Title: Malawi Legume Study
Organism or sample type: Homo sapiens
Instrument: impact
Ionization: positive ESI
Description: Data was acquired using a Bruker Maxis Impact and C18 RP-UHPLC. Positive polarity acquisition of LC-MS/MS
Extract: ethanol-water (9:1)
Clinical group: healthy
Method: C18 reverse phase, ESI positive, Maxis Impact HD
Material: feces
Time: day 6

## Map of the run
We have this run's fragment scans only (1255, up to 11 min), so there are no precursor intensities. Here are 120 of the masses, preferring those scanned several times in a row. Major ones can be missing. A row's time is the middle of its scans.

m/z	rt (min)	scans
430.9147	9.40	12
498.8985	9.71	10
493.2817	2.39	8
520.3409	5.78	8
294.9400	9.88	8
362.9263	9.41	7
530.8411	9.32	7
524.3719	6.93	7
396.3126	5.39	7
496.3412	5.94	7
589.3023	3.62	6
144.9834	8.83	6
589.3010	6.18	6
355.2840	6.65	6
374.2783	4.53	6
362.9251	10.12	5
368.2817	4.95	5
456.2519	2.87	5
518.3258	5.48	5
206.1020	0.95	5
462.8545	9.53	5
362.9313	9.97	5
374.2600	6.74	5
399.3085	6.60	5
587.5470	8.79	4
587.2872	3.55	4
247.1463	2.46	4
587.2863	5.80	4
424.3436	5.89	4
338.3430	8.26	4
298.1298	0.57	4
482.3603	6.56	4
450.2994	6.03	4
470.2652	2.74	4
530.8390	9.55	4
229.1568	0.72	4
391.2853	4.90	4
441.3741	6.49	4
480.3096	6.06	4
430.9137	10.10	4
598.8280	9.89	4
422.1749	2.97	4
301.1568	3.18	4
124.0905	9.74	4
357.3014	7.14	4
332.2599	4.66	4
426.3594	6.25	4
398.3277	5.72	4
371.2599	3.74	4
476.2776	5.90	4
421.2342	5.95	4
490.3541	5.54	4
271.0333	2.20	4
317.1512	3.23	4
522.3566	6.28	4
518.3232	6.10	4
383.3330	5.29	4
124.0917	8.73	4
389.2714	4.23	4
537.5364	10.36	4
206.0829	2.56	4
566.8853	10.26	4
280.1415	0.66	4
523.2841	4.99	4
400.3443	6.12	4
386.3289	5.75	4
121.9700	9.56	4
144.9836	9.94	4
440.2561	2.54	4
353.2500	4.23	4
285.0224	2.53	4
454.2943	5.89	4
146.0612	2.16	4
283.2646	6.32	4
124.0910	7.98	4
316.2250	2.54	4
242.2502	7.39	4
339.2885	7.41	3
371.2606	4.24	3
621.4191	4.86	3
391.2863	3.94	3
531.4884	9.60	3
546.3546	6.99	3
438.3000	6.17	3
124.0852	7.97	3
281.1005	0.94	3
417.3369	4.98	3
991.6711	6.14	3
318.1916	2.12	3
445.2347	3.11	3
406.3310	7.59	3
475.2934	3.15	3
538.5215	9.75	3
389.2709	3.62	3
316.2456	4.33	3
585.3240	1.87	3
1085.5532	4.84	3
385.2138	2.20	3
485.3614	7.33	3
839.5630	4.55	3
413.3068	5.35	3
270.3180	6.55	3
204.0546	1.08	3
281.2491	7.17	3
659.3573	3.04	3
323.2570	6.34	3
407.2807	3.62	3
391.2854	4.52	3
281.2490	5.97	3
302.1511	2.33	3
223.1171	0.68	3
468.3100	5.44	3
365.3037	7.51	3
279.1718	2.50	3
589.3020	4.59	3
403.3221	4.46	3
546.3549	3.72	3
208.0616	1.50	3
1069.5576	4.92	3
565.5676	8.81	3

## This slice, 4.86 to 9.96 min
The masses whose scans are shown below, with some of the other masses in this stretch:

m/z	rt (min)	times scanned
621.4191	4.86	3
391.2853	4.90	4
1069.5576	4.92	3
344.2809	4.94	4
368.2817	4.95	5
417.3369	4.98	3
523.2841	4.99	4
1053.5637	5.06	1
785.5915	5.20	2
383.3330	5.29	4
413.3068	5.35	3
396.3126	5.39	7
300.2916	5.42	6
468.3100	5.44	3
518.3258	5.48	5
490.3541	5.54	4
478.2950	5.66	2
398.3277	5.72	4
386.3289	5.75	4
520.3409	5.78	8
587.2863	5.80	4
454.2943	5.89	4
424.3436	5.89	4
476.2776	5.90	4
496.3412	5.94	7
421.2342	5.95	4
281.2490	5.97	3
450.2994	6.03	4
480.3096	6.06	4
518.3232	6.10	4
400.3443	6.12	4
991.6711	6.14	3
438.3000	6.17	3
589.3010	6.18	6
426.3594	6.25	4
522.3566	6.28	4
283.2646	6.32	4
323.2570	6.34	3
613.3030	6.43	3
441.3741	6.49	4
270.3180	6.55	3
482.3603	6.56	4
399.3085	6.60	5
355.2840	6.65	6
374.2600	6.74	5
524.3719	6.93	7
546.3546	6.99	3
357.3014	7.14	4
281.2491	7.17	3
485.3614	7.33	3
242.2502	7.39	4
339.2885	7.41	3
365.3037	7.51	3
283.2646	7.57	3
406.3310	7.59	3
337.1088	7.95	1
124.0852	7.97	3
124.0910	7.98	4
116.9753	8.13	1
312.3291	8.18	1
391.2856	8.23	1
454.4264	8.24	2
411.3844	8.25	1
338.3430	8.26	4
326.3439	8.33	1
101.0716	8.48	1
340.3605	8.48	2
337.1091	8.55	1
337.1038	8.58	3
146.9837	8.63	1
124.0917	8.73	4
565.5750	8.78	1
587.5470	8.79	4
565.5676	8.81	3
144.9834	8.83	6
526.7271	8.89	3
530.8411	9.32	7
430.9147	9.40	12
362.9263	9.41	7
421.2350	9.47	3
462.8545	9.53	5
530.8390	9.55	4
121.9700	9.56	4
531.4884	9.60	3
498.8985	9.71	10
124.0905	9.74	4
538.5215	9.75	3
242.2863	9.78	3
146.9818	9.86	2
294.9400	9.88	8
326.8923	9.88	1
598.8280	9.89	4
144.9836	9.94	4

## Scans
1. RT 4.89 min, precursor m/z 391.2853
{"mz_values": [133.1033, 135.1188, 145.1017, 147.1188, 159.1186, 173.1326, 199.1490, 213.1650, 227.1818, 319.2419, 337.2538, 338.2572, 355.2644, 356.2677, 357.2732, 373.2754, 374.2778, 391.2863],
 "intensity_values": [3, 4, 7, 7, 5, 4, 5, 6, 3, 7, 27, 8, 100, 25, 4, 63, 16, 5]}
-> Ion formula C24H39O4+; adduct and structure open. Possibly formed in the source. Confidence 1.00.
Fragment ions:
  145.1017: C11H13+
  159.1186: C12H15+
  199.1490: C15H19+
  213.1650: C16H21+
  319.2419: C24H31+
  337.2538: C24H33O+ (3 H2O lost)
  355.2644: C24H35O2+ (2 H2O lost)
  373.2754: C24H37O3+ (H2O lost)
  391.2863: C24H39O4+ precursor

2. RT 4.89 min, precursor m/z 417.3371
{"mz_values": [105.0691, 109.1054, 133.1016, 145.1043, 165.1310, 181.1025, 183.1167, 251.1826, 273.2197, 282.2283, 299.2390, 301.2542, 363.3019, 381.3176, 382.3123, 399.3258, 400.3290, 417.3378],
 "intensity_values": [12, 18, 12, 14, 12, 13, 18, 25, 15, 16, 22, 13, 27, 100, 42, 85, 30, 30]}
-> Ion formula C27H45O3+; adduct and structure open. Confidence 1.00. Likely class: Steroids and steroid derivatives.
Ranked candidates:
  Calcitriol, C=C1C(=CC=C2CCCC3(C)C2CCC3C(C)CCCC(C)(C)O)CC(O)CC1O as [M+H]+ 25%
  epoxy-7alpha-hydroxycholesterol, CC(CCC1OC1(C)C)C1CCC2C3C(O)C=C4CC(O)CCC4(C)C3CCC12C as [M+H]+ 9%
  Secalciferol, C=C1CCC(O)CC1=CC=C1CCCC2(C)C1CCC2C(C)CCC(O)C(C)(C)O as [M+H]+ 8%
  5beta-Bufol, CC(CCCC(C)(O)CO)C1CCC2C3C(O)CC4CC(O)CCC4(C)C3CC(O)C12C as [M+H-2H2O]+ 5%
  not listed 53%
Fragment ions:
  105.0691: C8H9+
  133.1016: C10H13+
  181.1025: C14H13+
  183.1167: C14H15+
  273.2197: C19H29O+
  299.2390: C21H31O+
  301.2542: C21H33O+
  363.3019: C27H39+ (3 H2O lost)
  381.3176: C27H41O+ (2 H2O lost)
  399.3258: C27H43O2+ (H2O lost)
  417.3378: C27H45O3+ precursor

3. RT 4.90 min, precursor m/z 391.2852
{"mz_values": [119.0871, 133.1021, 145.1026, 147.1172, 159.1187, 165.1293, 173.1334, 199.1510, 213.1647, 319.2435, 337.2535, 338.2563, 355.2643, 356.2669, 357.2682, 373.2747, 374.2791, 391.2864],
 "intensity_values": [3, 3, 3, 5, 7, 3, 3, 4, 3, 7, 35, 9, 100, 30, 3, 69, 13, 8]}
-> Ion formula C24H39O4+; adduct and structure open. Confidence 1.00. Likely class: Steroids and steroid derivatives. Possibly formed in the source.
Fragment ions:
  147.1172: C11H15+
  159.1187: C12H15+
  319.2435: C24H31+
  337.2535: C24H33O+ (3 H2O lost)
  355.2643: C24H35O2+ (2 H2O lost)
  373.2747: C24H37O3+ (H2O lost)
  391.2864: C24H39O4+ precursor

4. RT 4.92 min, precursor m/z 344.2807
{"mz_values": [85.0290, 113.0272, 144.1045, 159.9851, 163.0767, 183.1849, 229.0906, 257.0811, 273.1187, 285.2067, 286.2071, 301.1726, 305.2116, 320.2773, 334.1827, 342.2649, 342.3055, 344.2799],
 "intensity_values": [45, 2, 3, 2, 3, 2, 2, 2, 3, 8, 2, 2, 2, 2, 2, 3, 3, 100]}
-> Ion formula C19H38NO4+; adduct and structure open. Confidence 0.98.
Fragment ions:
  85.0290: C4H5O2+
  163.0767: C10H11O2+
  285.2067: C16H29O4+ (C3H9N lost)
  344.2799: C19H38NO4+ precursor

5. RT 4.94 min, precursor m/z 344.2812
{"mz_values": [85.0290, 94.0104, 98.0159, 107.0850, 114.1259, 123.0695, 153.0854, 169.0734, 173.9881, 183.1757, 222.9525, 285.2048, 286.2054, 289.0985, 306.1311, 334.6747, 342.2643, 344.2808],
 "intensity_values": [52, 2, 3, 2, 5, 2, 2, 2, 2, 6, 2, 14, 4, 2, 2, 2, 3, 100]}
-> Ion formula C19H38NO4+; adduct and structure open. Confidence 0.98.
Fragment ions:
  85.0290: C4H5O2+
  183.1757: C12H23O+
  285.2048: C16H29O4+ (C3H9N lost)
  344.2808: C19H38NO4+ precursor

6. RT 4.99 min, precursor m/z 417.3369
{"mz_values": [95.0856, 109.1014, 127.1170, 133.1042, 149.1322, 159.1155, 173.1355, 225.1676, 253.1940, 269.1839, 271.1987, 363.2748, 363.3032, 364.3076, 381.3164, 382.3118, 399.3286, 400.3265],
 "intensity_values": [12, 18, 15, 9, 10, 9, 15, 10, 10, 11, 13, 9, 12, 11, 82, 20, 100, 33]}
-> Ion formula C27H45O3+; adduct and structure open. Confidence 1.00.
Ranked candidates for C27H44O3 [M+H]+:
  Calcitriol, C=C1C(=CC=C2CCCC3(C)C2CCC3C(C)CCCC(C)(C)O)CC(O)CC1O 25%
  epoxy-7alpha-hydroxycholesterol, CC(CCC1OC1(C)C)C1CCC2C3C(O)C=C4CC(O)CCC4(C)C3CCC12C 18%
  Secalciferol, C=C1CCC(O)CC1=CC=C1CCCC2(C)C1CCC2C(C)CCC(O)C(C)(C)O 17%
  20S,23-dihydroxycholecalciferol, C=C1CCC(O)CC1=CC=C1CCCC2(C)C1CCC2C(C)(O)CC(O)CC(C)C 13%
  Tacalcitol, C=C1C(=CC=C2CCCC3(C)C2CCC3C(C)CCC(O)C(C)C)CC(O)CC1O 7%
  not listed 20%
Fragment ions:
  95.0856: C7H11+
  109.1014: C8H13+
  149.1322: C11H17+
  159.1155: C12H15+
  363.3032: C27H39+ (3 H2O lost)
  381.3164: C27H41O+ (2 H2O lost)
  399.3286: C27H43O2+ (H2O lost)

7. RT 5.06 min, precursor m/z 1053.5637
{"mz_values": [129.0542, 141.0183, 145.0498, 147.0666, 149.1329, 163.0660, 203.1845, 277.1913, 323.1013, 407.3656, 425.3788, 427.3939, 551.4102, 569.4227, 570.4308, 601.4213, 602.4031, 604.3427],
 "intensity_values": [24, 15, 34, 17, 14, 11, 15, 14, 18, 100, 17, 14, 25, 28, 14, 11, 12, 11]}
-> Ion formula probably C54H85O20+. Confidence 0.63.
Fragment ions:
  129.0542: C6H9O3+
  141.0183: C6H5O4+
  145.0498: C6H9O4+
  147.0666: C6H11O4+
  149.1329: C11H17+
  407.3656: C30H47+
  425.3788: C30H49O+
  427.3939: C30H51O+

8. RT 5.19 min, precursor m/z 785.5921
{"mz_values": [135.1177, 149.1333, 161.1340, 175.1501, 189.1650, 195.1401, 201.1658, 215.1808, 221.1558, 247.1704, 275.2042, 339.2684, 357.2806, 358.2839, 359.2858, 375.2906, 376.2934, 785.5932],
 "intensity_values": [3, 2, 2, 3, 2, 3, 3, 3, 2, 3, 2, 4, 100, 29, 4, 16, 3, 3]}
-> Ion formula C48H81O8+; adduct and structure open. Confidence 1.00.
Fragment ions:
  357.2806: C24H37O2+
  375.2906: C24H39O3+
  785.5932: C48H81O8+ precursor

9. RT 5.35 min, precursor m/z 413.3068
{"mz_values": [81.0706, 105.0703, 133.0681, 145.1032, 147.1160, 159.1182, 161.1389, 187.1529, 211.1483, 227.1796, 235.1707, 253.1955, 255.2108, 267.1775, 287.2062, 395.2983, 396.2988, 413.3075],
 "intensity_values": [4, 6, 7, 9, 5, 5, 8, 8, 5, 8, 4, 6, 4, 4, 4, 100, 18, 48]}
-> Ion formula probably C27H41O3+. Confidence 0.86.
Ranked candidates for C27H40O3 [M+H]+:
  CC(CO)CC1=C2CC3C4CC=C5CC(O)CCC5(C)C4CCC3(C)C2C(C)C1=O 8%
  CC1=C(C=CC(C)C)OC2CC3C4CCC5CC(O)CCC5(C)C4CC(=O)C3(C)C12 3%
  not listed 89%
Fragment ions:
  81.0706: C6H9+
  105.0703: C8H9+
  147.1160: C11H15+
  159.1182: C12H15+
  211.1483: C16H19+
  227.1796: C17H23+
  235.1707: C15H23O2+
  253.1955: C19H25+
  267.1775: C19H23O+
  395.2983: C27H39O2+ (H2O lost)
  413.3075: C27H41O3+ precursor

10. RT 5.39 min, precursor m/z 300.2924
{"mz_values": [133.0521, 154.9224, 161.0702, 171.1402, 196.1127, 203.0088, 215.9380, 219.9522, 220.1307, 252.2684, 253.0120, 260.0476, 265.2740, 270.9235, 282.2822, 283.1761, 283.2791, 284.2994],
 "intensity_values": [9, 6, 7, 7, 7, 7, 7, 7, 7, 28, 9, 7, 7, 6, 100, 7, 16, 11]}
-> Ion formula C18H38NO2+; adduct and structure open. Confidence 0.95.
Fragment ions:
  252.2684: C17H34N+ (CH4O2 lost)
  282.2822: C18H36NO+ (H2O lost)

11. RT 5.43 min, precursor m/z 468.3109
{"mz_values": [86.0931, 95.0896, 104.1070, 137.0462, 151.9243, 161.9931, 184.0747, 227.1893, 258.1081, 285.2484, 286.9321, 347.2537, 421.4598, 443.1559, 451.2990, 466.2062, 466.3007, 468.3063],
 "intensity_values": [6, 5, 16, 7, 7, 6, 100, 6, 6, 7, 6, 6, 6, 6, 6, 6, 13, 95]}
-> lysophosphatidylcholine; LPC 14:0; C22H46NO7P; [M+H]+. The spectrum gives chain length, not branching or attachment site.
Fragment ions:
  104.1070: C5H14NO+
  258.1081: C8H21NO6P+

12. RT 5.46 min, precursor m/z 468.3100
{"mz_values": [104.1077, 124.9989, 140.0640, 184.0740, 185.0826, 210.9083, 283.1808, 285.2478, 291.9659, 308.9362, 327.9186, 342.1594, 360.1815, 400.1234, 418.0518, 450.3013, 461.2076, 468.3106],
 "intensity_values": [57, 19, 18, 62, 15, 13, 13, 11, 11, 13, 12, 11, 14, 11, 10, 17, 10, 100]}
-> Lipid: LPC 14:0 (C22H46NO7P, [M+H]+).
Fragment ions:
  104.1077: C5H14NO+
  124.9989: C2H6O4P+
  185.0826: C9H13O4+
  450.3013: C22H45NO6P+ (H2O lost)
  468.3106: C22H47NO7P+ precursor

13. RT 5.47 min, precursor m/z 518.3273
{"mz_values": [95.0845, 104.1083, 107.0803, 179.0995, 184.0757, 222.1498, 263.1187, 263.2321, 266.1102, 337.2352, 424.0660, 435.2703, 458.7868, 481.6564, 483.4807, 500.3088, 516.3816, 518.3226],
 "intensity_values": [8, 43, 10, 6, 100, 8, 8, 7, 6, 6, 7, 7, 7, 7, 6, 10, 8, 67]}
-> Level 3: LPC 18:3 | C26H48NO7P | [M+H]+. The chain is known only by its carbons and double bonds.
Fragment ions:
  95.0845: C7H11+
  104.1083: C5H14NO+
  184.0757: C12H10NO+
  222.1498: C13H20NO2+
  337.2352: C20H33O4+
  500.3088: C26H47NO6P+ (H2O lost)
  518.3226: C26H49NO7P+ precursor

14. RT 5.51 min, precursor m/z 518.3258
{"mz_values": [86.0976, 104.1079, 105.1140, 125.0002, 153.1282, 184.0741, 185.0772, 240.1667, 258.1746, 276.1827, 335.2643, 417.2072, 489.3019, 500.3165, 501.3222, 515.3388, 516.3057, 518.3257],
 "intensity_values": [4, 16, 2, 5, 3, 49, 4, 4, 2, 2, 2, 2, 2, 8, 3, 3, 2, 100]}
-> Fragments are those of a lysophosphatidylcholine. Mass fits LPC 18:3, C26H48NO7P, as [M+H]+.
Fragment ions:
  86.0976: C5H12N+
  104.1079: C5H14NO+
  125.0002: C2H6O4P+
  153.1282: C10H17O+
  489.3019: C25H46O7P+ (CH3N lost)
  500.3165: C26H47NO6P+ (H2O lost)
  518.3257: C26H49NO7P+ precursor

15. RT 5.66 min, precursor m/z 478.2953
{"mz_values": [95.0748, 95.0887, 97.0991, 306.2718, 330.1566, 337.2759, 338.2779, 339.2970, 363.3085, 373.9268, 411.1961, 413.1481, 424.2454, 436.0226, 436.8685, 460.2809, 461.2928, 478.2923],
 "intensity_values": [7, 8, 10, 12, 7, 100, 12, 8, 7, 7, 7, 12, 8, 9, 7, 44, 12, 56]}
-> LPE 18:2, C23H44NO7P, [M+H]+; lysophosphatidylethanolamine by its class-specific fragments. Double-bond position and branching are not determined.
Fragment ions:
  337.2759: C21H37O3+
  424.2454: C19H39NO7P+ (C4H6 lost)
  460.2809: C23H43NO6P+ (H2O lost)
  478.2923: C23H45NO7P+ precursor

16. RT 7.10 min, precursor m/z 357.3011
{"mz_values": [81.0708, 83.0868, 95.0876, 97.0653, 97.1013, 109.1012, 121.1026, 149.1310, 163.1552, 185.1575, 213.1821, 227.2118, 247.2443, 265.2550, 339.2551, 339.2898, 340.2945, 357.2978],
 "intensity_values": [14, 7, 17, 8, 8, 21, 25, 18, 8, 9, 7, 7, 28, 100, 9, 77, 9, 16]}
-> Level 3: C21H40O4 | [M+H]+ | MG 18:1 or isomer.
Fragment ions:
  81.0708: C6H9+
  83.0868: C6H11+
  97.0653: C6H9O+
  97.1013: C7H13+
  109.1012: C8H13+
  121.1026: C9H13+
  149.1310: C11H17+
  247.2443: C18H31+
  265.2550: C18H33O+ (C3H8O3 lost)
  339.2898: C21H39O3+ (H2O lost)
  357.2978: C21H41O4+ precursor

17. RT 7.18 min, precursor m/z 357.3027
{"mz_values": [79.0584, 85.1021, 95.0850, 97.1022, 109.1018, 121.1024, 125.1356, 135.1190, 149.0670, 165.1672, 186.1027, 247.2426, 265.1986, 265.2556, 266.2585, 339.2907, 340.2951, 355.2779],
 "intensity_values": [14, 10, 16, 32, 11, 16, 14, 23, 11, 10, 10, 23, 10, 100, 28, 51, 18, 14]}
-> Likely formula C21H40O4 ([M+H]+, ion C21H41O4+). Confidence 0.93.
Fragment ions:
  85.1021: C6H13+
  95.0850: C7H11+
  97.1022: C7H13+
  109.1018: C8H13+
  121.1024: C9H13+
  247.2426: C18H31+
  265.2556: C18H33O+ (C3H8O3 lost)
  339.2907: C21H39O3+ (H2O lost)

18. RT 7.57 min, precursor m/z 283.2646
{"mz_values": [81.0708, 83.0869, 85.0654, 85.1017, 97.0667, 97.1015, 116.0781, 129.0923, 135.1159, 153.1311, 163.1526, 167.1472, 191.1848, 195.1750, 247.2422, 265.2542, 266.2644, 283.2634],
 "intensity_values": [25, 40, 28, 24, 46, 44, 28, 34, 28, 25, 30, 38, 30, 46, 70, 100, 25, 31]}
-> Ion formula C18H35O2+; adduct and structure open. Confidence 1.00.
Fragment ions:
  81.0708: C6H9+
  83.0869: C6H11+
  85.0654: C5H9O+
  85.1017: C6H13+
  97.1015: C7H13+
  129.0923: C7H13O2+
  135.1159: C10H15+
  195.1750: C13H23O+ (C5H12O lost)
  247.2422: C18H31+ (2 H2O lost)
  265.2542: C18H33O+ (H2O lost)
  283.2634: C18H35O2+ precursor

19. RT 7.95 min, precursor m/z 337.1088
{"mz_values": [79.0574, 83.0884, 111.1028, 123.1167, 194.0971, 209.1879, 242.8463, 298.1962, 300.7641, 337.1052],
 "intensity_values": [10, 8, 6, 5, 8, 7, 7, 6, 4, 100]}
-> Ion formula probably C18H18NaO5+. This scan alone may not settle the call.

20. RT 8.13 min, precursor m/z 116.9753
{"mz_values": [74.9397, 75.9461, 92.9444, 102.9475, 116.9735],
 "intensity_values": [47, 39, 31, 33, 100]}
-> Likely inorganic or metal-containing ion. This scan alone may not settle the call. Confidence 0.75.

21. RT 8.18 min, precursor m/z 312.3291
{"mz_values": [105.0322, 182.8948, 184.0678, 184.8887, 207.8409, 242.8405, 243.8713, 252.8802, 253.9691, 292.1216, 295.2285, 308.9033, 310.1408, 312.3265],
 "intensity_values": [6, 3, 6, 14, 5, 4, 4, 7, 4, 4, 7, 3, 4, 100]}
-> Ion formula probably C20H42NO+. This scan alone may not settle the call.

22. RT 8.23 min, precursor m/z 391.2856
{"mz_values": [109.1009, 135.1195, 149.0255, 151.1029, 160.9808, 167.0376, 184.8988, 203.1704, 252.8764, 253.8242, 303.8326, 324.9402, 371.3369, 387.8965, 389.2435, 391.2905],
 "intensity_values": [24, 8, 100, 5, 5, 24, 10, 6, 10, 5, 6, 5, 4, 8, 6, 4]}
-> Likely formula C24H38O4 ([M+H]+, ion C24H39O4+). Some main peaks are unassigned, so the spectrum may be mixed.

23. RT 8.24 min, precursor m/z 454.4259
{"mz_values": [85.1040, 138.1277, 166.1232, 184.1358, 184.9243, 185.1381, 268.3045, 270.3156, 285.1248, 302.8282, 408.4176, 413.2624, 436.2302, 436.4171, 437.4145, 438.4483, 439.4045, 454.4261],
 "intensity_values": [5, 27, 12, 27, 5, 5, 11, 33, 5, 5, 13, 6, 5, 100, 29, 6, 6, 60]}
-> Ion formula C28H56NO3+; adduct and structure open. This scan alone may not settle the call. Confidence 0.91.
Fragment ions:
  138.1277: C9H16N+
  166.1232: C10H16NO+
  270.3156: C18H40N+
  408.4176: C27H54NO+ (CH2O2 lost)
  436.4171: C28H54NO2+ (H2O lost)
  454.4261: C28H56NO3+ precursor

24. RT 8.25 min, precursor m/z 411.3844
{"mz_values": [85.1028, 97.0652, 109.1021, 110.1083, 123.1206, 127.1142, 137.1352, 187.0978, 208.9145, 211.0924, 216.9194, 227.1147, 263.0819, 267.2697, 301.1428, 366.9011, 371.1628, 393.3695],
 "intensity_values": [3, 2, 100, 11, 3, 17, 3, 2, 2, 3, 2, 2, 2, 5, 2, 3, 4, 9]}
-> Likely formula C26H50O3 ([M+H]+, ion C26H51O3+). This scan alone may not settle the call. Confidence 0.73.
Fragment ions:
  109.1021: C8H13+
  267.2697: C18H35O+
  393.3695: C26H49O2+ (H2O lost)

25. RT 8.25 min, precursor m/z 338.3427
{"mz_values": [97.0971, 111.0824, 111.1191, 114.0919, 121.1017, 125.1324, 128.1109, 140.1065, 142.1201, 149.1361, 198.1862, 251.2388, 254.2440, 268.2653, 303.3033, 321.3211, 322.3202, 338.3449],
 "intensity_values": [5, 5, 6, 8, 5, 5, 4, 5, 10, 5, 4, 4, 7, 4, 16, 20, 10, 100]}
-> Ion formula probably C22H44NO+.

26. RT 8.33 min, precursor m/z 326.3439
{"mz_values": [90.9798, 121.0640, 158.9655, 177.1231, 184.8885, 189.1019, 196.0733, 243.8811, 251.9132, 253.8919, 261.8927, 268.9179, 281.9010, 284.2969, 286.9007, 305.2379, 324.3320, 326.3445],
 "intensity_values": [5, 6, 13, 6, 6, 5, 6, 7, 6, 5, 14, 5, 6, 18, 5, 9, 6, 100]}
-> Ion formula probably C21H44NO+. This scan alone may not settle the call.

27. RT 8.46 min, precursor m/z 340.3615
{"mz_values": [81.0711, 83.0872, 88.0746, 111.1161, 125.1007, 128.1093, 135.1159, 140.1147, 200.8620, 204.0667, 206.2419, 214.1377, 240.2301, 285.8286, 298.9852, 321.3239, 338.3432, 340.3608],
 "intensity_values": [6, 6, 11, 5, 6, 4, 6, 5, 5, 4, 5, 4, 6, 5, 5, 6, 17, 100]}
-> Ion formula probably C22H46NO+. This scan alone may not settle the call.

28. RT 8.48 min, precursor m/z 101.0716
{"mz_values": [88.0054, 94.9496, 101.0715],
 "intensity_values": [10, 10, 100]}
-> Ion formula probably C4H9N2O+. This scan alone may not settle the call.

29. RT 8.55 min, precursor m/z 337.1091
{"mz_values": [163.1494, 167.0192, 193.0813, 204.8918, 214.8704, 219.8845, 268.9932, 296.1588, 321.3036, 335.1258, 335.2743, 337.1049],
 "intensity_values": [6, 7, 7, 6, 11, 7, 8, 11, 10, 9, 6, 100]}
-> Ion formula probably C18H18NaO5+. This scan alone may not settle the call.

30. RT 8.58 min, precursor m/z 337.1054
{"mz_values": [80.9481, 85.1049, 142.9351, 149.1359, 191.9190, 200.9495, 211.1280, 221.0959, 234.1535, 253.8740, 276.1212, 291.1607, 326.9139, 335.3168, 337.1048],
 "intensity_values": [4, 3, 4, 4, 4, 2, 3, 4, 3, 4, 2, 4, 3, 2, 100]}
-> Ion formula probably C18H18NaO5+. This scan alone may not settle the call.

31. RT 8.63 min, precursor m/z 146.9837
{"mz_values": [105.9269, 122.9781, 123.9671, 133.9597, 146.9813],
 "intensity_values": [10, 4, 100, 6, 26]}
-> Likely inorganic or metal-containing ion. Confidence 0.80.

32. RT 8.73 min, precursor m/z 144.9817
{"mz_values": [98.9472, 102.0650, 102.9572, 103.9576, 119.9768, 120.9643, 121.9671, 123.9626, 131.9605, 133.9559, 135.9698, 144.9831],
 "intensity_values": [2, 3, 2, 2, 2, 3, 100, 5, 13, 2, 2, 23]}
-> Likely inorganic or metal-containing ion. Confidence 0.80.

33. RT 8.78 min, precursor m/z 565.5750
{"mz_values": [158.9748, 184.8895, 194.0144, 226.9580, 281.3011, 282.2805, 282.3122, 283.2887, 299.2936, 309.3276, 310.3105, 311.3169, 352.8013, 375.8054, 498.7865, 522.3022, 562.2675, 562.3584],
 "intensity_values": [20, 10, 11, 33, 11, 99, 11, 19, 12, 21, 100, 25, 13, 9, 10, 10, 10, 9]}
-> Likely N-[2-(hexadecanoylamino)ethyl]octadecanamide, CCCCCCCCCCCCCCCCCC(=O)NCCNC(=O)CCCCCCCCCCCCCCC or a close isomer (C36H72N2O2, [M+H]+). This scan alone may not settle the call. Confidence 0.74.
Fragment ions:
  282.2805: C18H36NO+
  299.2936: C19H39O2+
  309.3276: C20H41N2+
  310.3105: C20H40NO+

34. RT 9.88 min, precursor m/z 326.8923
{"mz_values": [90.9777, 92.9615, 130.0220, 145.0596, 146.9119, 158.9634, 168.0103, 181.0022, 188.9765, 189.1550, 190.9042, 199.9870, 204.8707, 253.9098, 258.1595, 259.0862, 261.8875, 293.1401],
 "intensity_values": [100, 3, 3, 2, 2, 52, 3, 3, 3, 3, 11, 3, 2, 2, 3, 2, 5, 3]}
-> Likely inorganic or metal-containing ion. This scan alone may not settle the call. Confidence 0.52.

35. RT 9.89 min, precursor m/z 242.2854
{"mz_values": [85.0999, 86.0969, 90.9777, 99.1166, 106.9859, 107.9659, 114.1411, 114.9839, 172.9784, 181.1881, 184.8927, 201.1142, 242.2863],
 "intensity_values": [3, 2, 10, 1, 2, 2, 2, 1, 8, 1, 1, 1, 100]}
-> Ion formula probably C16H36N+.

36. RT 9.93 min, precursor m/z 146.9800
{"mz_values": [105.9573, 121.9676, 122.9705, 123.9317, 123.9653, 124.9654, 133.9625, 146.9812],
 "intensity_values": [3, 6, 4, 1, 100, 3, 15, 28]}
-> Likely inorganic or metal-containing ion. Confidence 0.80.

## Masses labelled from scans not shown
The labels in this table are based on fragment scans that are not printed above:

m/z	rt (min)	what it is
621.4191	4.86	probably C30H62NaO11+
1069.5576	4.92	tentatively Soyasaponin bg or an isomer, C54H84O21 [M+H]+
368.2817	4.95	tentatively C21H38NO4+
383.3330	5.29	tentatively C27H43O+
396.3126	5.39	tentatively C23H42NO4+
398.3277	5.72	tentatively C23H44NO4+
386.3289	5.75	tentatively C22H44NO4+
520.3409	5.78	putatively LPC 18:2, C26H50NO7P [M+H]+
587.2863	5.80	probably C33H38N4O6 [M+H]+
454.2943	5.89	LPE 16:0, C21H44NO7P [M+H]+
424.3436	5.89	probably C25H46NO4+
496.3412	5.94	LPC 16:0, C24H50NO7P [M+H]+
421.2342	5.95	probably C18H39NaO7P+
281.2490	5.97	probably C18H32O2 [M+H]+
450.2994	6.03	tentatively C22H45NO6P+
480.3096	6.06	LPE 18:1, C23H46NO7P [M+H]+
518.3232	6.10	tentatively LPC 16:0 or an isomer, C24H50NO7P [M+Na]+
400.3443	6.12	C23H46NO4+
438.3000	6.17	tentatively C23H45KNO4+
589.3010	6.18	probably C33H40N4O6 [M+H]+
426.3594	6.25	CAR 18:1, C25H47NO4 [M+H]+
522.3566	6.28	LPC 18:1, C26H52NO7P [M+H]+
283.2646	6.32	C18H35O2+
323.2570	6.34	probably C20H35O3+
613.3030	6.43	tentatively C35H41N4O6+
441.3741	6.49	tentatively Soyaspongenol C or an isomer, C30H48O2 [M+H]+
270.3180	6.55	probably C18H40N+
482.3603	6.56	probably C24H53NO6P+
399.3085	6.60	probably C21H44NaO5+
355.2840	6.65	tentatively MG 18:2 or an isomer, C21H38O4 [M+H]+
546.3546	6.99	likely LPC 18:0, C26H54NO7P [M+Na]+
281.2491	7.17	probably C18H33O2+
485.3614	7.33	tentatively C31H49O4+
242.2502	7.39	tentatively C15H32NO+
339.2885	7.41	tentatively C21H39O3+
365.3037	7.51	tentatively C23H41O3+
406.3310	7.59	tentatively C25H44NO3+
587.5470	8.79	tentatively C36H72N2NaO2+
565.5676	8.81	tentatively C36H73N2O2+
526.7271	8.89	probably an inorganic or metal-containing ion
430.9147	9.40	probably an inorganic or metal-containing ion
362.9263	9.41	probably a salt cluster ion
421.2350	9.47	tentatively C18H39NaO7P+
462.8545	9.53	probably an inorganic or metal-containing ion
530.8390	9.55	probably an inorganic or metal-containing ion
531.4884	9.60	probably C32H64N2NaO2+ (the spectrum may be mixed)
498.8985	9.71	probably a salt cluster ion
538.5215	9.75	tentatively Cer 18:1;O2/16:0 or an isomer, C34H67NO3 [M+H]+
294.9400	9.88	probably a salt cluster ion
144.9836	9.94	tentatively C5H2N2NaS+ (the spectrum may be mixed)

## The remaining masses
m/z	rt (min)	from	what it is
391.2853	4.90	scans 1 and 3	C24H39O4+
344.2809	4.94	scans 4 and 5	C19H38NO4+
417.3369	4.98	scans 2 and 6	C27H45O3+
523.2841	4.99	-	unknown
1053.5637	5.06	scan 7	tentatively C54H85O20+
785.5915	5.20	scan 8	C48H81O8+
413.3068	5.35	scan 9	tentatively C27H41O3+
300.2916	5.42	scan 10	C18H38NO2+
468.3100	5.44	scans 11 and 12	LPC 14:0, C22H46NO7P [M+H]+
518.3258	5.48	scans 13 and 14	LPC 18:3, C26H48NO7P [M+H]+
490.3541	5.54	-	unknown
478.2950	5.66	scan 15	LPE 18:2, C23H44NO7P [M+H]+
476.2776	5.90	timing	probably [M+Na]+ of the molecule that gives 454.2943 (LPE 16:0)
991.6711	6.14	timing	probably [2M+H]+ of the molecule that gives 518.3232 (tentatively LPC 16:0 or an isomer)
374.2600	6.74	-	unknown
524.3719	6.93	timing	probably [M+H]+ of the molecule that gives 546.3546 (likely LPC 18:0)
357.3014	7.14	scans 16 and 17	tentatively MG 18:1 or an isomer, C21H40O4 [M+H]+
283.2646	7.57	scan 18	C18H35O2+
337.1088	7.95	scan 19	tentatively C18H18NaO5+
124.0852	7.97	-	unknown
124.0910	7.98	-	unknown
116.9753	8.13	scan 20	probably an inorganic or metal-containing ion
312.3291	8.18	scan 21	tentatively C20H42NO+
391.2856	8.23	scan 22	probably C24H38O4 [M+H]+ (the spectrum may be mixed)
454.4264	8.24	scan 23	probably C28H56NO3+
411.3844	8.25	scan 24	probably C26H50O3 [M+H]+
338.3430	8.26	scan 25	tentatively C22H44NO+
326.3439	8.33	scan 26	tentatively C21H44NO+
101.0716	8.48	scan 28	tentatively C4H9N2O+
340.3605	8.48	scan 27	tentatively C22H46NO+
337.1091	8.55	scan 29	tentatively C18H18NaO5+
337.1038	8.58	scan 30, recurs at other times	tentatively C18H18NaO5+ (perhaps background, or a peak's tail)
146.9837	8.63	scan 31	probably an inorganic or metal-containing ion
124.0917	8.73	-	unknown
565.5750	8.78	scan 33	likely N-[2-(hexadecanoylamino)ethyl]octadecanamide or an isomer, C36H72N2O2 [M+H]+, usually a lab contaminant
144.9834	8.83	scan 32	probably an inorganic or metal-containing ion
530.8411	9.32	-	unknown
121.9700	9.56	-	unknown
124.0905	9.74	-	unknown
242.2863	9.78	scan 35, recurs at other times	tentatively C16H36N+ (perhaps background, or a peak's tail)
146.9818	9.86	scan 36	probably an inorganic or metal-containing ion
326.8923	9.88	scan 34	probably an inorganic or metal-containing ion
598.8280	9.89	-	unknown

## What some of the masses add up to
- At 5.89 min, 2 masses probably come from one molecule, LPE 16:0 (C21H44NO7P): 454.2943 [M+H]+ and 476.2776 [M+Na]+.
- At 6.10 min, 2 masses probably come from one molecule, tentatively LPC 16:0 or an isomer (C24H50NO7P): 518.3232 [M+Na]+ and 991.6711 [2M+H]+.
- At 6.99 min, 2 masses probably come from one molecule, likely LPC 18:0 (C26H54NO7P): 546.3546 [M+Na]+ and 524.3719 [M+H]+.